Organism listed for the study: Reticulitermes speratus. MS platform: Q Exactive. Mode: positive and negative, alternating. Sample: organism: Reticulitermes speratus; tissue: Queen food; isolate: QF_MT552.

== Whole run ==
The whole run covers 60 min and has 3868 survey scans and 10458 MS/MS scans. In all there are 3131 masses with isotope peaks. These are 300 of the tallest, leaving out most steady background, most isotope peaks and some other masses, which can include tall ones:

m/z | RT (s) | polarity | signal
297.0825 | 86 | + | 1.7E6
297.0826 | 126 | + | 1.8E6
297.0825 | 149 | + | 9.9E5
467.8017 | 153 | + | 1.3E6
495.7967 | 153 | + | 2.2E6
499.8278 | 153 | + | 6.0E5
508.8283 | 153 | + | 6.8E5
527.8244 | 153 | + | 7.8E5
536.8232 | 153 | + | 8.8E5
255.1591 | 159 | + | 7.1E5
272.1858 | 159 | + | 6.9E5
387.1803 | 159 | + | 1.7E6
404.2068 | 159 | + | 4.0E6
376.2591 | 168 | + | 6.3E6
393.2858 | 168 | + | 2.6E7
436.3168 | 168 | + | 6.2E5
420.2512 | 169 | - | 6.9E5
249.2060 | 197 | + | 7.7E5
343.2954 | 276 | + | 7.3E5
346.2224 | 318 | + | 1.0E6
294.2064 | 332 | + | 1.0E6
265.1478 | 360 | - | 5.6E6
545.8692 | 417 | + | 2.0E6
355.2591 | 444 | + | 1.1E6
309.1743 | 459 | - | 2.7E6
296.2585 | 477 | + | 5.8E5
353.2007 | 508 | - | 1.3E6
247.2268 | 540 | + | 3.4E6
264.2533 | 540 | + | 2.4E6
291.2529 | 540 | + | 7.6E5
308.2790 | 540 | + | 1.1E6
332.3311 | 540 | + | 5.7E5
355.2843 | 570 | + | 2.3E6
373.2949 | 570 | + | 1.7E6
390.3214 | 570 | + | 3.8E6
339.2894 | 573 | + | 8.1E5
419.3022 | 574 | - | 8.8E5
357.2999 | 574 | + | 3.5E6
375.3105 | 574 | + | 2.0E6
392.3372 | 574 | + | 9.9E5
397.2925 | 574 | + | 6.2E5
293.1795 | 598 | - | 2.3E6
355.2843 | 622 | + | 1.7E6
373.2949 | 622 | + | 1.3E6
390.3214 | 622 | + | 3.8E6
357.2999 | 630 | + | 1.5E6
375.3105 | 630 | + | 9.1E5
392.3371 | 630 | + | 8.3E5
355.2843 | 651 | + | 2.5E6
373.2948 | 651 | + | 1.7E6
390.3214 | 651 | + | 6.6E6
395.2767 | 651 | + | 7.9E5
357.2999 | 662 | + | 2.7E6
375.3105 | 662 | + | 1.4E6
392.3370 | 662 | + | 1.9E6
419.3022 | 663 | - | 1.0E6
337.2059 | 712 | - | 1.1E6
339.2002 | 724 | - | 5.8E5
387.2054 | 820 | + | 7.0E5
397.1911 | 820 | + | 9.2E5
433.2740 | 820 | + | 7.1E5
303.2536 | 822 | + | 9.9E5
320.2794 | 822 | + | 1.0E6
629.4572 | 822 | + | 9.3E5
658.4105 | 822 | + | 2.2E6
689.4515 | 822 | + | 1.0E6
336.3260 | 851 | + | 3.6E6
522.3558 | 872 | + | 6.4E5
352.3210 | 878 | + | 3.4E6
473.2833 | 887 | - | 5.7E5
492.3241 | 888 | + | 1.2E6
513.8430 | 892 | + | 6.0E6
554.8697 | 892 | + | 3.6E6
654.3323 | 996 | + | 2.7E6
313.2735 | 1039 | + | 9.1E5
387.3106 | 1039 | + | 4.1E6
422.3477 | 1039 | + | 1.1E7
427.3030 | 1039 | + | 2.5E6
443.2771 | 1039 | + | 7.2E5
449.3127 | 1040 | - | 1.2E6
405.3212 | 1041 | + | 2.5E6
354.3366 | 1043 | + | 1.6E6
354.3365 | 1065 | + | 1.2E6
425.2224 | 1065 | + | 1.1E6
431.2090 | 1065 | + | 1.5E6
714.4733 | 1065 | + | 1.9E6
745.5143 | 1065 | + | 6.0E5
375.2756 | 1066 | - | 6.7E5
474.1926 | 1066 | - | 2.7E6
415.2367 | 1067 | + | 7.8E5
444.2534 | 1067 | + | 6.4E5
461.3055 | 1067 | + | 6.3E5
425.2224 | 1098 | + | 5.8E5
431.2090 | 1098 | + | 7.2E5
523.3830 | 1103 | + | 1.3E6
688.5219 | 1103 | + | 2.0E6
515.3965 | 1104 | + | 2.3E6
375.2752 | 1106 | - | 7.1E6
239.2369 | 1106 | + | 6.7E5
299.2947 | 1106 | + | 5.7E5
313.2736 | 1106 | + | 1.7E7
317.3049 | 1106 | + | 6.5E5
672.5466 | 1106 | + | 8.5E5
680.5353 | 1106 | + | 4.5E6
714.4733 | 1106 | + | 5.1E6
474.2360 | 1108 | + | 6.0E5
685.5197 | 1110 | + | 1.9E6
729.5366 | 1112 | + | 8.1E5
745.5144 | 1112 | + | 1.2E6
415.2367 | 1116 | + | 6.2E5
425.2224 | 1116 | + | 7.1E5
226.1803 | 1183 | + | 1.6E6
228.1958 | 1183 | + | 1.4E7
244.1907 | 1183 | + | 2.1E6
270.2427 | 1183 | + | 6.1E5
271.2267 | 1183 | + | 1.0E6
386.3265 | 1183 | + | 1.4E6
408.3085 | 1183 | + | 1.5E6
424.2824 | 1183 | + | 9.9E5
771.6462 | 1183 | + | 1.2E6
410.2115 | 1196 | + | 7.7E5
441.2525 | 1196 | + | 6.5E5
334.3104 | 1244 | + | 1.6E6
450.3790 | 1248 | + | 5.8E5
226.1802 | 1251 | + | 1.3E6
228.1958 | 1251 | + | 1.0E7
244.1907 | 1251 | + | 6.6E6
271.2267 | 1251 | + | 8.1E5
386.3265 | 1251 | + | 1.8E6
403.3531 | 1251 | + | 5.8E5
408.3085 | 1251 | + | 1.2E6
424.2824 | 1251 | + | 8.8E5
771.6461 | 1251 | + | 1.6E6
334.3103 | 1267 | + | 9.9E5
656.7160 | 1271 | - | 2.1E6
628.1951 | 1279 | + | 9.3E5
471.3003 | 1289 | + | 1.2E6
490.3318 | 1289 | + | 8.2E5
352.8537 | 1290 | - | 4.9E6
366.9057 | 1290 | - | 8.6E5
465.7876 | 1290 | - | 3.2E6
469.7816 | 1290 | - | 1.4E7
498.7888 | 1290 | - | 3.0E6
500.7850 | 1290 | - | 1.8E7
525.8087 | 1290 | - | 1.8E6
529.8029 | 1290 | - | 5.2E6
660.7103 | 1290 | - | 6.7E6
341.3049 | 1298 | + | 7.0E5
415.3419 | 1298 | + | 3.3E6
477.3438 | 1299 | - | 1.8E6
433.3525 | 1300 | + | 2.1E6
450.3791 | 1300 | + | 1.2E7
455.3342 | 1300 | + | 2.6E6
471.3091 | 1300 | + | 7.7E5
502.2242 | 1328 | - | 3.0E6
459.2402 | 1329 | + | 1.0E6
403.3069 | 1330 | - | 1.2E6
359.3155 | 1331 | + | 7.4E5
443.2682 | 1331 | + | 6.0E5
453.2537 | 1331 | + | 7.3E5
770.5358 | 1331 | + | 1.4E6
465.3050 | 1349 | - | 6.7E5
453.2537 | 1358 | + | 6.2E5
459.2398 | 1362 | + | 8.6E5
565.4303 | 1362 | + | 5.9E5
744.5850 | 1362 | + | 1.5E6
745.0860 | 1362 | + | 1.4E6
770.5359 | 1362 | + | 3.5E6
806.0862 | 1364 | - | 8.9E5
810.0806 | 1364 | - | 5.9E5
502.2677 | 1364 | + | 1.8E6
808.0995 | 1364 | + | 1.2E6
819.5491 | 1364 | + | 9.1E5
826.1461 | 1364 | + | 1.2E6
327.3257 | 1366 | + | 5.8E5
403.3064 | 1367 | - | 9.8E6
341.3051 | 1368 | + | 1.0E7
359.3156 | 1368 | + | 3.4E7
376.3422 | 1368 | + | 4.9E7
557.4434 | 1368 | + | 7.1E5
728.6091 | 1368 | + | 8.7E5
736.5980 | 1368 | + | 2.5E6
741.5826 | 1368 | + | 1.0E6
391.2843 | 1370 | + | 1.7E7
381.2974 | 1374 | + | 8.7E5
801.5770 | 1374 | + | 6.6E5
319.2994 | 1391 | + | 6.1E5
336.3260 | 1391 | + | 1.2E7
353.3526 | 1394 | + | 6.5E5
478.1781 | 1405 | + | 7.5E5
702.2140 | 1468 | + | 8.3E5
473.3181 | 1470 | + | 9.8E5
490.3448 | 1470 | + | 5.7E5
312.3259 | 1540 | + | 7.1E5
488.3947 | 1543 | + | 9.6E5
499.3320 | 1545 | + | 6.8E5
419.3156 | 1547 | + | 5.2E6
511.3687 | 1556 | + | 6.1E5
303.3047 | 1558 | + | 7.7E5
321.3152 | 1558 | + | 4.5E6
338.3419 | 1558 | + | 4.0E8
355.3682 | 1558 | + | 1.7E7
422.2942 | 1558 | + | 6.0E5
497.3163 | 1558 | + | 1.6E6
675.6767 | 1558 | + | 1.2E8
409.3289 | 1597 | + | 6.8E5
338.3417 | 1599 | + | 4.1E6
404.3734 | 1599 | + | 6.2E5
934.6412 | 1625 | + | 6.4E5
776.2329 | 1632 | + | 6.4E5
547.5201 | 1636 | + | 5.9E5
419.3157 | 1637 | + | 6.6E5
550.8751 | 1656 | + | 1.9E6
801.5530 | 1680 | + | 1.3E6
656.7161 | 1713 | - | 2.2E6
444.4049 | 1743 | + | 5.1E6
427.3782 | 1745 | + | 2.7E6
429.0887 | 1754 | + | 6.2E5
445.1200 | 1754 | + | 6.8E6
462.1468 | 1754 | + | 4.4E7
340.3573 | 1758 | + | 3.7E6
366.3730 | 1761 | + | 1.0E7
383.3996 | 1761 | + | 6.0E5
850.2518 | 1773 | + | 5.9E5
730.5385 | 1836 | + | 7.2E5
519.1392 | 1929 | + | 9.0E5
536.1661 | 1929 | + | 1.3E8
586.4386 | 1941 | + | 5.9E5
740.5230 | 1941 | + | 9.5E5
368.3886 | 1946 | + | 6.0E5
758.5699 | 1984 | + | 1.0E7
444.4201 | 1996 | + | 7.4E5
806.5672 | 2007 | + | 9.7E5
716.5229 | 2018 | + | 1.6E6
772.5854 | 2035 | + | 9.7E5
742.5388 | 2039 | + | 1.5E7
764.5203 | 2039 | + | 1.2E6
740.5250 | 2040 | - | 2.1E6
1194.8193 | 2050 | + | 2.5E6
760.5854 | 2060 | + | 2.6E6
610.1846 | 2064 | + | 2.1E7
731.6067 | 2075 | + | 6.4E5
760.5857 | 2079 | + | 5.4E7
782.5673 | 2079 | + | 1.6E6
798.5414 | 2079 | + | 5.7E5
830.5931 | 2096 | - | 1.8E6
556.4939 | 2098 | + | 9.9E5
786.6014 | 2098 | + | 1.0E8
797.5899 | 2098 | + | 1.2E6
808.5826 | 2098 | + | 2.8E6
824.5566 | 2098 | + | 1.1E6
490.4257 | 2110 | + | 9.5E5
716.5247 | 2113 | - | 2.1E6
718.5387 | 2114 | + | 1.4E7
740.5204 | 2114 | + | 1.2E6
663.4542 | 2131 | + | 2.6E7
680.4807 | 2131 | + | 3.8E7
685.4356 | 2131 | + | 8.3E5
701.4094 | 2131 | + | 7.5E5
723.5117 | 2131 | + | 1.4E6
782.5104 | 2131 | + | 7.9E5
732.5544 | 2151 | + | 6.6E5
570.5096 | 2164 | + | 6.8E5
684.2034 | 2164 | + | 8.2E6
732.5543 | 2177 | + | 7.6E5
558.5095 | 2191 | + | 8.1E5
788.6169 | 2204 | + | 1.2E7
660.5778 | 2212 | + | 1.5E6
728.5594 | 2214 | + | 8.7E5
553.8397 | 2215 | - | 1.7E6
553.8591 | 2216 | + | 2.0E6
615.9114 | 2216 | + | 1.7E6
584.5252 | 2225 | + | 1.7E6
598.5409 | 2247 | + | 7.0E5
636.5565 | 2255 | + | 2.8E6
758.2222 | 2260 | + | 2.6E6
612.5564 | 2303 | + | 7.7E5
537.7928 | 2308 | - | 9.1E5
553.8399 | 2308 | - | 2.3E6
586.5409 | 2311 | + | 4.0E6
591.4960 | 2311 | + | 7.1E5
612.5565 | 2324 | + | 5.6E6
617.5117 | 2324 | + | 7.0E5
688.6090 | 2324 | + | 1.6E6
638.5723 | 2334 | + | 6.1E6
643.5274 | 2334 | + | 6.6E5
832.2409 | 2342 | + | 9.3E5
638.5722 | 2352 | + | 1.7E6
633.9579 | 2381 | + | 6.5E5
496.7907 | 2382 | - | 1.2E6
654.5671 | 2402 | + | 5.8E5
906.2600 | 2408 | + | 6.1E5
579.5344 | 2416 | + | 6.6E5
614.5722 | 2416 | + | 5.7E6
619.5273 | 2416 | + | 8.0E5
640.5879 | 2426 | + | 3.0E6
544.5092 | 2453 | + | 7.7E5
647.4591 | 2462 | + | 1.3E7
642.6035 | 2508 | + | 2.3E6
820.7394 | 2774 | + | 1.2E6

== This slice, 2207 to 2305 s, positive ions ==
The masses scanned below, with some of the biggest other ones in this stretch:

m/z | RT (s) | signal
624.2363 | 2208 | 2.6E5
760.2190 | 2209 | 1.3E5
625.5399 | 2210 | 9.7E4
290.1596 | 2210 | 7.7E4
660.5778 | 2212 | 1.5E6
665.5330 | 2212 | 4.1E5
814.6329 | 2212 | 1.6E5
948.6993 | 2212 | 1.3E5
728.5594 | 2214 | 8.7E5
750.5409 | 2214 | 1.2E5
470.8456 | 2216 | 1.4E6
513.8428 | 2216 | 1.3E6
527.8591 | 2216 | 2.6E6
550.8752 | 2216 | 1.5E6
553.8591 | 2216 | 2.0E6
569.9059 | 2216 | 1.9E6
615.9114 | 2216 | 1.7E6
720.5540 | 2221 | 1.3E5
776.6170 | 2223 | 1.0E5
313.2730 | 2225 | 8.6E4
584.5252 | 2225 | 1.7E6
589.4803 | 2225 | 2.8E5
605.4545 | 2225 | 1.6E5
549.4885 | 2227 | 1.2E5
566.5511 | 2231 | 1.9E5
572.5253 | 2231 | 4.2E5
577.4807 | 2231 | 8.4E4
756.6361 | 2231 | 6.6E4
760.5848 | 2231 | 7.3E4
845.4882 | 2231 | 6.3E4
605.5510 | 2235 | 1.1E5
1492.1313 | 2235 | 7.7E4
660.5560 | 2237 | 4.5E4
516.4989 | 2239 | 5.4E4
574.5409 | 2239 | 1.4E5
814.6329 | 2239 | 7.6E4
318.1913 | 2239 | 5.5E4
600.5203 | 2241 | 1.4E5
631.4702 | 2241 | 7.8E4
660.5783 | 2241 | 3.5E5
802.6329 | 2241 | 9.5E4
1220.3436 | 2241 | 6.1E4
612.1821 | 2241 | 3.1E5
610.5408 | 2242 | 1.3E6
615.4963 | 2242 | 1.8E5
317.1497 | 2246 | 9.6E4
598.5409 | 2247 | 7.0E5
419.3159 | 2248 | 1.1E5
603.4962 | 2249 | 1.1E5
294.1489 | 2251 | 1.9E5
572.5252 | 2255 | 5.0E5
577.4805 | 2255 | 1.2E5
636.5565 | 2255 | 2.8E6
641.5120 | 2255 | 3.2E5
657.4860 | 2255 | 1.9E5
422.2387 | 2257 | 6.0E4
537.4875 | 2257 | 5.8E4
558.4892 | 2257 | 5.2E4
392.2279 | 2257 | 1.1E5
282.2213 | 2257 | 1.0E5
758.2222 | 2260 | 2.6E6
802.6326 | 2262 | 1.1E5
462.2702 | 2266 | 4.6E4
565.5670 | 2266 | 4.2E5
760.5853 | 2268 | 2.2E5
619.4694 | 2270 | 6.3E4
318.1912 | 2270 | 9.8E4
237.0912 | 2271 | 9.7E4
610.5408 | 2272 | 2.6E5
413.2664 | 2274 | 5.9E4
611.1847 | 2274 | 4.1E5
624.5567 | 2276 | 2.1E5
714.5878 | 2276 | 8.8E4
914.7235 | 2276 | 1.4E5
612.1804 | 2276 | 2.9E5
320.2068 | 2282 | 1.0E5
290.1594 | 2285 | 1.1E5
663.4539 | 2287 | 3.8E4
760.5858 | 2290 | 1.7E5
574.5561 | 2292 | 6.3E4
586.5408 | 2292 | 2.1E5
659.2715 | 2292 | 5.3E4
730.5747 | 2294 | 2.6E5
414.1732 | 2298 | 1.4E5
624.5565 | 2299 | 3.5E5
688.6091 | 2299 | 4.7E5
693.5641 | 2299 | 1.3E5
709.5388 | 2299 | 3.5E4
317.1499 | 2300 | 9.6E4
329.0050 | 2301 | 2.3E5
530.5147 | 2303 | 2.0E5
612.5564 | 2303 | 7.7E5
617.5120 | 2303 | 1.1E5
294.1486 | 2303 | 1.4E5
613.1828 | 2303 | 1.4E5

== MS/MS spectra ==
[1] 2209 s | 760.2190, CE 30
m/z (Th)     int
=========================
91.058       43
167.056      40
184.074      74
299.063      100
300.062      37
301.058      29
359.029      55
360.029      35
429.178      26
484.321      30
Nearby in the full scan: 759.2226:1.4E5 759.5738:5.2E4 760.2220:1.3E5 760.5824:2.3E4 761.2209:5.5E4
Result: Likely siloxane background ion. Estimated probability 0.95.

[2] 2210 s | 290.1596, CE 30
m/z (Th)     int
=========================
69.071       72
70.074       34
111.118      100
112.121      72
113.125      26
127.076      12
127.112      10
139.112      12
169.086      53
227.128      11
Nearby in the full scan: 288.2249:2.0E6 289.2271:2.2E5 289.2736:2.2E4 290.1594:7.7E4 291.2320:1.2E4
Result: Ion formula probably C13H24NO6+. Estimated probability 0.64.
Annotated peaks: 69.071: C5H9+; 111.118: C8H15+ (C5H9NO6 lost); 127.076: C7H11O2+ (C6H13NO4 lost); 127.112: C8H15O+ (C5H9NO5 lost); 139.112: C9H15O+ (C4H9NO5 lost); 169.086: C9H13O3+ (C4H11NO3 lost); 227.128: C12H19O4+ (CH5NO2 lost)

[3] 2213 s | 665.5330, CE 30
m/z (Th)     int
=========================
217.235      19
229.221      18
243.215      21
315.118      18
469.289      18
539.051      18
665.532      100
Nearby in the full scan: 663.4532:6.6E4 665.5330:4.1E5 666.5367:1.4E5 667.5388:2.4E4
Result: Composition C38H74NaO7+; not identified further. Another ion of the same compound would help confirm this.

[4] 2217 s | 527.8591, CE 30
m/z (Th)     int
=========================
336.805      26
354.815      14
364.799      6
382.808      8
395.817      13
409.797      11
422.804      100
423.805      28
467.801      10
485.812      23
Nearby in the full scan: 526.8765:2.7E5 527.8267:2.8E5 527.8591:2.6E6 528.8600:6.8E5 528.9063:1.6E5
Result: Likely inorganic or metal-containing ion. Estimated probability 0.80.

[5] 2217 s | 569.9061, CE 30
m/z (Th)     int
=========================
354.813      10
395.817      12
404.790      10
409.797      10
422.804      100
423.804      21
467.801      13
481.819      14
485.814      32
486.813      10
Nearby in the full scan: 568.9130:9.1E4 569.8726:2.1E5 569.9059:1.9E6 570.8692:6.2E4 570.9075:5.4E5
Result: Likely inorganic or metal-containing ion. Estimated probability 0.80.

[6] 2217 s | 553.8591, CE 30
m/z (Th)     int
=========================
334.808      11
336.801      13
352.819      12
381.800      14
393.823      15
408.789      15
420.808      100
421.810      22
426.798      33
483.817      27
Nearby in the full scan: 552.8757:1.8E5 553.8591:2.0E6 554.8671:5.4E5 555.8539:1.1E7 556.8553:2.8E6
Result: Likely inorganic or metal-containing ion. Estimated probability 0.80.

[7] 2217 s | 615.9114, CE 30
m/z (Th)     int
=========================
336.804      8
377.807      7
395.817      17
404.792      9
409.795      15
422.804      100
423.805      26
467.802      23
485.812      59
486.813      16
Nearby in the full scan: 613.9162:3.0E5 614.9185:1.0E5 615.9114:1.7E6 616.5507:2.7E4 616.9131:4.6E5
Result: Likely inorganic or metal-containing ion. Estimated probability 0.80.

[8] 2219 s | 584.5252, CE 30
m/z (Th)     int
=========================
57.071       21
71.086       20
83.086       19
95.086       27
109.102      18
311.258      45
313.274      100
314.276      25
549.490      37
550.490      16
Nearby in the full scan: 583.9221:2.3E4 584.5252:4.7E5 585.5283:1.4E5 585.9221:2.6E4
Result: Level 3: DG 16:0_16:1 | C35H66O5 | [M+NH4]+.
Annotated peaks: 57.071: C4H9+; 71.086: C5H11+; 83.086: C6H11+; 95.086: C7H11+; 109.102: C8H13+; 311.258: C19H35O3+; 313.274: C19H37O3+; 549.490: C35H65O4+ (H2O + NH3 lost)

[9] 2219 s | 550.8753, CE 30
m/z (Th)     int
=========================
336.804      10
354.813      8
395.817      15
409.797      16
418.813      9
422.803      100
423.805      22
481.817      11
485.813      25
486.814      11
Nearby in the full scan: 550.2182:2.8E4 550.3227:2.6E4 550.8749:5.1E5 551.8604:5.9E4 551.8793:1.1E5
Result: Likely inorganic or metal-containing ion. Estimated probability 0.80.

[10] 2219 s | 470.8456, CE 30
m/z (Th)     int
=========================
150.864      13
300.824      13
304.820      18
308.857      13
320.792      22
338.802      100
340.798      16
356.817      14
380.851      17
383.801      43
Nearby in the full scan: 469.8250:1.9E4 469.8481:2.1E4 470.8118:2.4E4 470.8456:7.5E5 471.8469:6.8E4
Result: Likely inorganic or metal-containing ion. Estimated probability 0.65.

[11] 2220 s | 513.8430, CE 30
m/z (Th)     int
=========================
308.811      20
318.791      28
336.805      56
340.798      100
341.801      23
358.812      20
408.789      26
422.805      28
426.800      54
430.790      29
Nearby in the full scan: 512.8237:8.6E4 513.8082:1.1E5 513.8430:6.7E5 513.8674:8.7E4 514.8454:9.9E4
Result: Likely inorganic or metal-containing ion. Estimated probability 0.65.

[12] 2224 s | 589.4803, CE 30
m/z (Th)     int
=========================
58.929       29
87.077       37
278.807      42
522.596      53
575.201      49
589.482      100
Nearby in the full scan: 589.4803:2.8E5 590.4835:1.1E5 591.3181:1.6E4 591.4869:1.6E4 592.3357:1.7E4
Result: Comes out with scan 8, and together they fit one molecule, C35H66O5, as [M+NH4]+ there and [M+Na]+ here. That would make the ion C35H66NaO5+.

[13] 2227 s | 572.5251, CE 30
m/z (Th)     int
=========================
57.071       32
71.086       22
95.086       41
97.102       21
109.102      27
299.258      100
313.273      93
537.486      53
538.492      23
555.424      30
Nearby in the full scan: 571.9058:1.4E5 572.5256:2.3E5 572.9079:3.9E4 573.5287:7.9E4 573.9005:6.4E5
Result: Ion formula probably C34H70NO5+.
Annotated peaks: 57.071: C4H9+; 71.086: C5H11+; 95.086: C7H11+; 97.102: C7H13+; 109.102: C8H13+; 299.258: C18H35O3+

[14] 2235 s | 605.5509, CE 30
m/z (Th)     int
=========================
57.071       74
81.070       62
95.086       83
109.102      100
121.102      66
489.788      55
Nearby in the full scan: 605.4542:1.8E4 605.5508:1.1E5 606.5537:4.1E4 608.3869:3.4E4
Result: Ion formula probably C39H73O4+. Estimated probability 0.72.
Annotated peaks: 57.071: C4H9+; 81.070: C6H9+; 95.086: C7H11+; 109.102: C8H13+; 121.102: C9H13+

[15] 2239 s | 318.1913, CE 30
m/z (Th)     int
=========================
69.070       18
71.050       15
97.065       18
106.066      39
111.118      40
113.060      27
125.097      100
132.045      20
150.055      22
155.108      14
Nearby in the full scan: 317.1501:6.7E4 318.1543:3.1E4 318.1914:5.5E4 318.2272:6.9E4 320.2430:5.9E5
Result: Ion formula probably C15H28NO6+. Estimated probability 0.78. The spectrum may be mixed.
Annotated peaks: 69.070: C5H9+; 71.050: C4H7O+; 97.065: C6H9O+; 111.118: C8H15+; 113.060: C6H9O2+; 125.097: C8H13O+ (C7H15NO5 lost); 150.055: C8H8NO2+; 155.108: C9H15O2+ (C6H13NO4 lost)

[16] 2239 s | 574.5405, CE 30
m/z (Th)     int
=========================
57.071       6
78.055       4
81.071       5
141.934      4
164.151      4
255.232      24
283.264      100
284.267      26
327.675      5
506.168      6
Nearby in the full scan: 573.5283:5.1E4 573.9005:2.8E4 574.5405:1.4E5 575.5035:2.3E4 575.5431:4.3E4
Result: Ion C34H72NO5+, likely [M+NH4]+ of C34H68O5; structure open. Estimated probability 0.73.
Possible structures for C34H68O5 [M+NH4]+ (probability): 2-[2-(2-tetradecoxyethoxy)ethoxy]ethyl tetradecanoate, CCCCCCCCCCCCCCOCCOCCOCCOC(=O)CCCCCCCCCCCCC 22%; 2-[2-(2-dodecoxyethoxy)ethoxy]ethyl hexadecanoate, CCCCCCCCCCCCCCCC(=O)OCCOCCOCCOCCCCCCCCCCCC 13%; CCCCCCCCCCCCCCCCCCCCCCCCCCCC(=O)OCCOCCOCCO (in silico) 9%; other 56%
Annotated peaks: 57.071: C4H9+; 81.071: C6H9+; 255.232: C16H31O2+; 283.264: C18H35O2+

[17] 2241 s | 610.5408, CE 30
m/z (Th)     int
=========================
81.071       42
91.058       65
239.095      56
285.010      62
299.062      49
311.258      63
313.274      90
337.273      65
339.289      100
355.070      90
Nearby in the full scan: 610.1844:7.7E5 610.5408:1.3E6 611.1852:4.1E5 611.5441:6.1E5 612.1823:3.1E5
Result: Composition C37H72NO5+; not identified further.

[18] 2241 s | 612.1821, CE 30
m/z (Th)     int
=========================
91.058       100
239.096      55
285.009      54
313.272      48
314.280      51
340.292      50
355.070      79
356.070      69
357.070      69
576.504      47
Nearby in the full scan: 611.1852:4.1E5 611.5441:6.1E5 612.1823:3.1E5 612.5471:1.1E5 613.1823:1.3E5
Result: No annotation. The spectrum may be mixed.

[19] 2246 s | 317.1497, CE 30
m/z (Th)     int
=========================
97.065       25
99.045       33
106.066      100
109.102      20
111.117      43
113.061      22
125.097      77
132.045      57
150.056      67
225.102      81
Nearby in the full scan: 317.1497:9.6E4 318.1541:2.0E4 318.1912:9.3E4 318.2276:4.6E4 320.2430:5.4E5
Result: No annotation.

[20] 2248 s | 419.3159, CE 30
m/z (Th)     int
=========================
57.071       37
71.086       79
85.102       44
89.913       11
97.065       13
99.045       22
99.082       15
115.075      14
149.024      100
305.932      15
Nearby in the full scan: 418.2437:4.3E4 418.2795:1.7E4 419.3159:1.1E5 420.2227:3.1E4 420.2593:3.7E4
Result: Ion C26H43O4+, likely [M+H]+ of C26H42O4; structure open. Estimated probability 0.94.
Annotated peaks: 57.071: C4H9+; 71.086: C5H11+; 85.102: C6H13+; 97.065: C6H9O+; 99.045: C5H7O2+; 115.075: C6H11O2+; 149.024: C8H5O3+

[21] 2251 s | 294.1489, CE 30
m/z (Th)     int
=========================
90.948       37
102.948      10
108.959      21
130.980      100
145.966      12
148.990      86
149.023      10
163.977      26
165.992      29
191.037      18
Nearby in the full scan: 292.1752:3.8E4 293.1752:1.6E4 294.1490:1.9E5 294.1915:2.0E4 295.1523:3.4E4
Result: Probably not a sample metabolite as such: iron adduct ion, FeC12H30O4+. Estimated probability 0.83.

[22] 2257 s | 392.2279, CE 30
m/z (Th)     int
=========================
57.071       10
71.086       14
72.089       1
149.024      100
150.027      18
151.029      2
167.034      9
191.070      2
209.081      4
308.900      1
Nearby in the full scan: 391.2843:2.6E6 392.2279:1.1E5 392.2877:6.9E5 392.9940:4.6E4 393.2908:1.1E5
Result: Ion formula probably C18H34NO8+. The call may need more than this one scan. Estimated probability 0.67. The spectrum may be mixed.
Annotated peaks: 57.071: C4H9+; 71.086: C5H11+; 149.024: C8H5O3+; 167.034: C8H7O4+

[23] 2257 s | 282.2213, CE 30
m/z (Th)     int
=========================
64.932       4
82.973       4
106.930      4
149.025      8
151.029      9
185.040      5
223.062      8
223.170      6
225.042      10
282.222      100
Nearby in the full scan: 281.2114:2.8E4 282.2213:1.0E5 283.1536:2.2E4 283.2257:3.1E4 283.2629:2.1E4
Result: Likely siloxane background ion. A better scan would help confirm this. Estimated probability 0.93.

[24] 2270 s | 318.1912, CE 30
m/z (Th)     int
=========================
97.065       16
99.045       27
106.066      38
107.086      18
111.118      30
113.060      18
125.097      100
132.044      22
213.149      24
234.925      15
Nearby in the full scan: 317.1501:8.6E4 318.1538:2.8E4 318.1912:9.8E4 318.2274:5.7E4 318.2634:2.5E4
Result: Ion formula probably C15H28NO6+. Estimated probability 0.78. The spectrum may be mixed.
Annotated peaks: 97.065: C6H9O+; 99.045: C5H7O2+; 107.086: C8H11+; 111.118: C8H15+; 113.060: C6H9O2+; 125.097: C8H13O+ (C7H15NO5 lost); 213.149: C12H21O3+ (C3H7NO3 lost)

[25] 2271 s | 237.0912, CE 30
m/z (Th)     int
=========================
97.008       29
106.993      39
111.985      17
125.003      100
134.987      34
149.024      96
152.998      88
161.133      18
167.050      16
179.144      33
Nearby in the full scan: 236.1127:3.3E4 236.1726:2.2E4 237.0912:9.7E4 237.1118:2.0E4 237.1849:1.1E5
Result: Not annotated. The spectrum may be mixed.

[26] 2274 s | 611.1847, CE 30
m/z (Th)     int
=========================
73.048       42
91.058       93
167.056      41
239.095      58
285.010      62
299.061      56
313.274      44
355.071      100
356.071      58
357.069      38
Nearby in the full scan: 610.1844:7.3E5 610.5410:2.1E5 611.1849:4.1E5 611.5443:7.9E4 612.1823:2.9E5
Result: Likely siloxane background ion. Estimated probability 0.95.

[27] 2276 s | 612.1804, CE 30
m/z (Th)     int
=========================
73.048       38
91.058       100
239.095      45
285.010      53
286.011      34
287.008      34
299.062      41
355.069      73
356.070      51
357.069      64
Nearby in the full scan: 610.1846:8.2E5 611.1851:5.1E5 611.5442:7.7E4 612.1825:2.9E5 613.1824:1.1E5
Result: Not annotated.

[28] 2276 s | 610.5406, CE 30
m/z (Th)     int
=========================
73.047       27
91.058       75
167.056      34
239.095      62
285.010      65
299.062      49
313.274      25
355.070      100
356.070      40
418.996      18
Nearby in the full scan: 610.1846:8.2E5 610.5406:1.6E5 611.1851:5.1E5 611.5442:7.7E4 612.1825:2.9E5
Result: Likely siloxane background ion. Estimated probability 0.95. The spectrum may be mixed.

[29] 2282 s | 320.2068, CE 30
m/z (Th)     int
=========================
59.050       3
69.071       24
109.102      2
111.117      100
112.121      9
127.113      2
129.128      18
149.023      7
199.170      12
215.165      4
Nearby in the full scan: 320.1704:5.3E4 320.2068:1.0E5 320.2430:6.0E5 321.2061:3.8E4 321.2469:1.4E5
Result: Ion C15H30NO6+, likely [M+NH4]+ of C15H26O6; structure open. Estimated probability 0.78. The spectrum may be mixed.
Annotated peaks: 69.071: C5H9+; 111.117: C8H15+; 129.128: C8H17O+ (C7H13NO5 lost); 149.023: C8H5O3+; 199.170: C12H23O2+ (C3H7NO4 lost)

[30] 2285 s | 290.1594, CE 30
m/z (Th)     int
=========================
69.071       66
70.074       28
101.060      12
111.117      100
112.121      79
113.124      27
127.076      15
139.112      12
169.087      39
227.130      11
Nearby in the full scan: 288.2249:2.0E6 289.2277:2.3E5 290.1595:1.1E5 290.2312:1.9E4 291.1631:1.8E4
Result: Ion formula probably C13H24NO6+. Estimated probability 0.64.
Annotated peaks: 69.071: C5H9+; 101.060: C5H9O2+ (C8H15NO4 lost); 111.117: C8H15+ (C5H9NO6 lost); 127.076: C7H11O2+ (C6H13NO4 lost); 139.112: C9H15O+ (C4H9NO5 lost); 169.087: C9H13O3+ (C4H11NO3 lost)

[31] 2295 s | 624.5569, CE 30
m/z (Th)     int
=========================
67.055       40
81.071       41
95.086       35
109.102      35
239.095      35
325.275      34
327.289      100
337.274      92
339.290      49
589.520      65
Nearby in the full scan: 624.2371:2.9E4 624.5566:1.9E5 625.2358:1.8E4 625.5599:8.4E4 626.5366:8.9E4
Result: Composition C38H74NO5+; not identified further. Estimated probability 1.00.
Annotated peaks: 67.055: C5H7+; 81.071: C6H9+; 95.086: C7H11+; 109.102: C8H13+; 325.275: C20H37O3+; 339.290: C21H39O3+; 589.520: C38H69O4+ (H2O + NH3 lost)

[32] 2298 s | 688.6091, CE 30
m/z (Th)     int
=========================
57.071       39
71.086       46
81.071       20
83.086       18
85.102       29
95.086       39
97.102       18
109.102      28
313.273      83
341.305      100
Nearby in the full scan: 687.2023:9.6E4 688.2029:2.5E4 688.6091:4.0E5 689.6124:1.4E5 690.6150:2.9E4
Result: Ion C40H82NO7+, likely [M+NH4]+ of C40H78O7; structure open. Estimated probability 0.97.
Possible structures for C40H78O7 [M+NH4]+ (probability): CCCCCCCCCCCCCCCCCC(=O)OCC(O)COCC(O)COC(=O)CCCCCCCCCCCCCCC (in silico) 8%; CCCCCCCCCCCCCCCCCC(=O)OCC(CO)OC(CO)COC(=O)CCCCCCCCCCCCCCC 6%; CC(C)CCCCCCCCCCCCCCC(=O)OCC(O)COCC(O)COC(=O)CCCCCCCCCCCCC(C)C (in silico) 5%; other 81%
Annotated peaks: 57.071: C4H9+; 71.086: C5H11+; 81.071: C6H9+; 83.086: C6H11+; 85.102: C6H13+; 95.086: C7H11+; 97.102: C7H13+; 109.102: C8H13+

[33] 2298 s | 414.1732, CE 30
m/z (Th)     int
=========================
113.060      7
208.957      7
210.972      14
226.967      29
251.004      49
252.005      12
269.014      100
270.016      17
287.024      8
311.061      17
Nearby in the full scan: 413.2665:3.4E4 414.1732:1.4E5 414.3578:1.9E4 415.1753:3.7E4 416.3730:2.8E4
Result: Probably not a sample metabolite as such: iron adduct ion, FeC16H38O6S+. Estimated probability 0.77.

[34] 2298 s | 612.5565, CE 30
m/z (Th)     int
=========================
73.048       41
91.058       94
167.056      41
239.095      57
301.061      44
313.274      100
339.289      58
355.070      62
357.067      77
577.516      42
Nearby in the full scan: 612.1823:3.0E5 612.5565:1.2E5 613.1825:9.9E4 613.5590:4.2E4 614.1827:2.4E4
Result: Ion C37H74NO5+, likely [M+NH4]+ of C37H70O5; structure open. Much of the strong signal is not assigned to this ion. The spectrum may be mixed.

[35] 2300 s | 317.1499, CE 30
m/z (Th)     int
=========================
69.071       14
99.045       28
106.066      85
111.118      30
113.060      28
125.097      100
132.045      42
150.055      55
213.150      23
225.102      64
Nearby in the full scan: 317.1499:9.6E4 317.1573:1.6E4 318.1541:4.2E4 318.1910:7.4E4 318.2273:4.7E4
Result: Unknown.

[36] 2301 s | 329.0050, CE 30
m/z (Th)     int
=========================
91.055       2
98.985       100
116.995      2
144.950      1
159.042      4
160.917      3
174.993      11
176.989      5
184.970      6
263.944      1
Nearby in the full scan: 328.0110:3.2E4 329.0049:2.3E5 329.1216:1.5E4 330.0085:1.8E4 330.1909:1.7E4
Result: Candidate ion formulas, none certain: C7H11ClN4O7P+ 0.13; C6H11N4O8P2+ 0.11.

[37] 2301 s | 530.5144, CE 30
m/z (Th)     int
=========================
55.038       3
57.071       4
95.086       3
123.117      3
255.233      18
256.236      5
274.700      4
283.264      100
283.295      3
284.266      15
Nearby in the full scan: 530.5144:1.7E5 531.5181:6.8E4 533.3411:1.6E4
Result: Ion formula probably C32H68NO4+.
Annotated peaks: 255.233: C16H31O2+; 283.264: C18H35O2+

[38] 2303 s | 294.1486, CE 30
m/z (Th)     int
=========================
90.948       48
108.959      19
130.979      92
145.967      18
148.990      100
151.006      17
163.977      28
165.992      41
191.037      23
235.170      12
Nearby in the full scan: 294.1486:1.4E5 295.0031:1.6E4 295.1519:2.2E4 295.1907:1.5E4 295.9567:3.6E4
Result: Probably not a sample metabolite as such: iron adduct ion, FeC12H30O4+. Estimated probability 0.83.

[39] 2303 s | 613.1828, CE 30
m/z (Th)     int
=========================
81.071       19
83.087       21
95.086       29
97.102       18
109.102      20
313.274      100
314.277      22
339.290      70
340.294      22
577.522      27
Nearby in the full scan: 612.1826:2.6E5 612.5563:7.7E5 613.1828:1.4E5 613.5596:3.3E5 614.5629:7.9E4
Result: Not annotated. The spectrum may be mixed.

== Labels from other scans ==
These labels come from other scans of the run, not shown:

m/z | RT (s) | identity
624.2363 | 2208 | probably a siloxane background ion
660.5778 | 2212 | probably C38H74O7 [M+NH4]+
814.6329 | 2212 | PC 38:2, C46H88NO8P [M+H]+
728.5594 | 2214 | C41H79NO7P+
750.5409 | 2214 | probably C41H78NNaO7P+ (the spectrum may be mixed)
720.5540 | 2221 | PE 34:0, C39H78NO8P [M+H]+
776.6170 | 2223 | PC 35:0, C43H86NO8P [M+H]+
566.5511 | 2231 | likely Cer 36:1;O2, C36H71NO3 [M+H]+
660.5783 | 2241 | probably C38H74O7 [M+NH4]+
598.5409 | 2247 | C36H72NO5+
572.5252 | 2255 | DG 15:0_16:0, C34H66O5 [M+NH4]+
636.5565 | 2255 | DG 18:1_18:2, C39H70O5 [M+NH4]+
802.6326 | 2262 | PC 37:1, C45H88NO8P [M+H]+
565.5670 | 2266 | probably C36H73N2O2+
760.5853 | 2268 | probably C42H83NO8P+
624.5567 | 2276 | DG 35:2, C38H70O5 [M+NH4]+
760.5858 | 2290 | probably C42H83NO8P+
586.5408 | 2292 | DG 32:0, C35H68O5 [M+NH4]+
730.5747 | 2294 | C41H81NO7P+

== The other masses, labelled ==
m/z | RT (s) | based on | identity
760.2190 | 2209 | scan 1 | probably a siloxane background ion
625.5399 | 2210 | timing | probably [M+H-H2O]+ of the molecule that gives 660.5778 (C38H74O7)
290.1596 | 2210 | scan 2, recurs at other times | tentatively C13H24NO6+ (perhaps background, or a peak's tail)
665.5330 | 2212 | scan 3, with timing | probably [M+Na]+ of the molecule that gives 660.5778 (C38H74O7)
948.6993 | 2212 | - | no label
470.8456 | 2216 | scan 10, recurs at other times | probably an inorganic or metal-containing ion (perhaps background, or a peak's tail)
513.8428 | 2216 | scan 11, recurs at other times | probably an inorganic or metal-containing ion (perhaps background, or a peak's tail)
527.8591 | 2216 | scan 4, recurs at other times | probably an inorganic or metal-containing ion (perhaps background, or a peak's tail)
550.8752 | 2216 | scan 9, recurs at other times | probably an inorganic or metal-containing ion (perhaps background, or a peak's tail)
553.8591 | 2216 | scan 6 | probably an inorganic or metal-containing ion
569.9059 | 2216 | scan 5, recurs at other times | probably an inorganic or metal-containing ion (perhaps background, or a peak's tail)
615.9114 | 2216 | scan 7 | probably an inorganic or metal-containing ion
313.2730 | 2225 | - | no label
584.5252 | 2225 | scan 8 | DG 16:0_16:1, C35H66O5 [M+NH4]+
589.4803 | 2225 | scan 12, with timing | probably [M+Na]+ of the molecule that gives 584.5252 (DG 16:0_16:1)
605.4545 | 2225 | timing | probably [M+K]+ of the molecule that gives 584.5252 (DG 16:0_16:1)
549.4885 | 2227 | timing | probably [M+H-H2O]+ of the molecule that gives 584.5252 (DG 16:0_16:1)
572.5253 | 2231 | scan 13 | tentatively C34H70NO5+
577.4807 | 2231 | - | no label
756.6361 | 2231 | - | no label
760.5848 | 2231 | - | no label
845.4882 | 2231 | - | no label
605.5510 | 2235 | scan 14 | tentatively C39H73O4+
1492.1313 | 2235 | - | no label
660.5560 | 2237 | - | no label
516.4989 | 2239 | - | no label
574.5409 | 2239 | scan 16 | probably C34H68O5 [M+NH4]+
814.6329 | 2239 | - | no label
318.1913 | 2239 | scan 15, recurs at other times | tentatively C15H28NO6+ (the spectrum may be mixed) (perhaps background, or a peak's tail)
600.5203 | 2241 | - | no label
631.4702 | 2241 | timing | probably [M+K]+ of the molecule that gives 610.5408 (C37H68O5)
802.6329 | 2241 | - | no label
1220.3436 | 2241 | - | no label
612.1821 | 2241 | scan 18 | no label
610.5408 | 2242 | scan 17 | probably C37H72NO5+, which with 615.4963 and 631.4702 fits [M+NH4]+ of C37H68O5
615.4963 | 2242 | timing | probably [M+Na]+ of the molecule that gives 610.5408 (C37H68O5)
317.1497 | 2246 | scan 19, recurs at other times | no label (perhaps background, or a peak's tail)
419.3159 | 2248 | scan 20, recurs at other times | probably C26H42O4 [M+H]+ (perhaps background, or a peak's tail)
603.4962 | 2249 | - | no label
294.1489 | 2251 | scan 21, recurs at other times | probably an iron adduct ion (perhaps background, or a peak's tail)
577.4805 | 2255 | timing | probably [M+Na]+ of the molecule that gives 572.5252 (DG 15:0_16:0)
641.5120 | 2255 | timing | probably [M+Na]+ of the molecule that gives 636.5565 (DG 18:1_18:2)
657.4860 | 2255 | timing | probably [M+K]+ of the molecule that gives 636.5565 (DG 18:1_18:2)
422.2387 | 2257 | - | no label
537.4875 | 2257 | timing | probably [M+H-H2O]+ of the molecule that gives 572.5252 (DG 15:0_16:0)
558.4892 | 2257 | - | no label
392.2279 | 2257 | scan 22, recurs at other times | tentatively C18H34NO8+ (the spectrum may be mixed) (perhaps background, or a peak's tail)
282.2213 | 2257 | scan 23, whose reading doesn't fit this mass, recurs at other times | no label (perhaps background, or a peak's tail)
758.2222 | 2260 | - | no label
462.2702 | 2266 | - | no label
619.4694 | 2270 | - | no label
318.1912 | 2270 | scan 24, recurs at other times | tentatively C15H28NO6+ (the spectrum may be mixed) (perhaps background, or a peak's tail)
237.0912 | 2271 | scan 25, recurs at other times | no label (perhaps background, or a peak's tail)
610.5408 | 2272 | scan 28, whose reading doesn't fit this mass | no label
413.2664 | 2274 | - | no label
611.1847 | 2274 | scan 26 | probably a siloxane background ion
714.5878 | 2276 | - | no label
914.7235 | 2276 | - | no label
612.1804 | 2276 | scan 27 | no label
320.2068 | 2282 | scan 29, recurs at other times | probably C15H26O6 [M+NH4]+ (the spectrum may be mixed) (perhaps background, or a peak's tail)
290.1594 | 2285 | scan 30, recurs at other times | tentatively C13H24NO6+ (perhaps background, or a peak's tail)
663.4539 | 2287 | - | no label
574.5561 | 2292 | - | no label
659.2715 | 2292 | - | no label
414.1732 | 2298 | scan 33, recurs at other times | probably an iron adduct ion (perhaps background, or a peak's tail)
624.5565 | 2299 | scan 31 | C38H74NO5+
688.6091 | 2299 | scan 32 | probably C40H78O7 [M+NH4]+
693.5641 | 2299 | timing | probably [M+Na]+ of the molecule that gives 688.6091 (C40H78O7)
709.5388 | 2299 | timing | probably [M+K]+ of the molecule that gives 688.6091 (C40H78O7)
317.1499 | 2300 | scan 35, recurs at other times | no label (perhaps background, or a peak's tail)
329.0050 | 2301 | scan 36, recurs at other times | no label (perhaps background, or a peak's tail)
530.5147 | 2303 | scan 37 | tentatively C32H68NO4+
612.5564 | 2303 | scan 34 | probably C37H70O5 [M+NH4]+ (the spectrum may be mixed)
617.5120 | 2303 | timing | probably [M+Na]+ of the molecule that gives 612.5564 (C37H70O5)
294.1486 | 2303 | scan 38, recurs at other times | probably an iron adduct ion (perhaps background, or a peak's tail)
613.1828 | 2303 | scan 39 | no label

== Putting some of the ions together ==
- At 2212 s, 3 masses probably come from one molecule, C38H74O7: 660.5778 [M+NH4]+, 665.5330 [M+Na]+ and 625.5399 [M+H-H2O]+.
- At 2225 s, 4 masses probably come from one molecule, DG 16:0_16:1 (C35H66O5): 584.5252 [M+NH4]+, 589.4803 [M+Na]+, 605.4545 [M+K]+ and 549.4885 [M+H-H2O]+.
- At 2242 s, 3 masses probably come from one molecule, C37H68O5: 610.5408 [M+NH4]+, 615.4963 [M+Na]+ and 631.4702 [M+K]+.
- At 2255 s, 3 masses probably come from one molecule, DG 18:1_18:2 (C39H70O5): 636.5565 [M+NH4]+, 641.5120 [M+Na]+ and 657.4860 [M+K]+.
- At 2255 s, 3 masses probably come from one molecule, DG 15:0_16:0 (C34H66O5): 572.5252 [M+NH4]+, 577.4805 [M+Na]+ and 537.4875 [M+H-H2O]+.
- At 2299 s, 3 masses probably come from one molecule, C40H78O7: 688.6091 [M+NH4]+, 693.5641 [M+Na]+ and 709.5388 [M+K]+.
- At 2303 s, 2 masses probably come from one molecule, C37H70O5: 612.5564 [M+NH4]+ and 617.5120 [M+Na]+.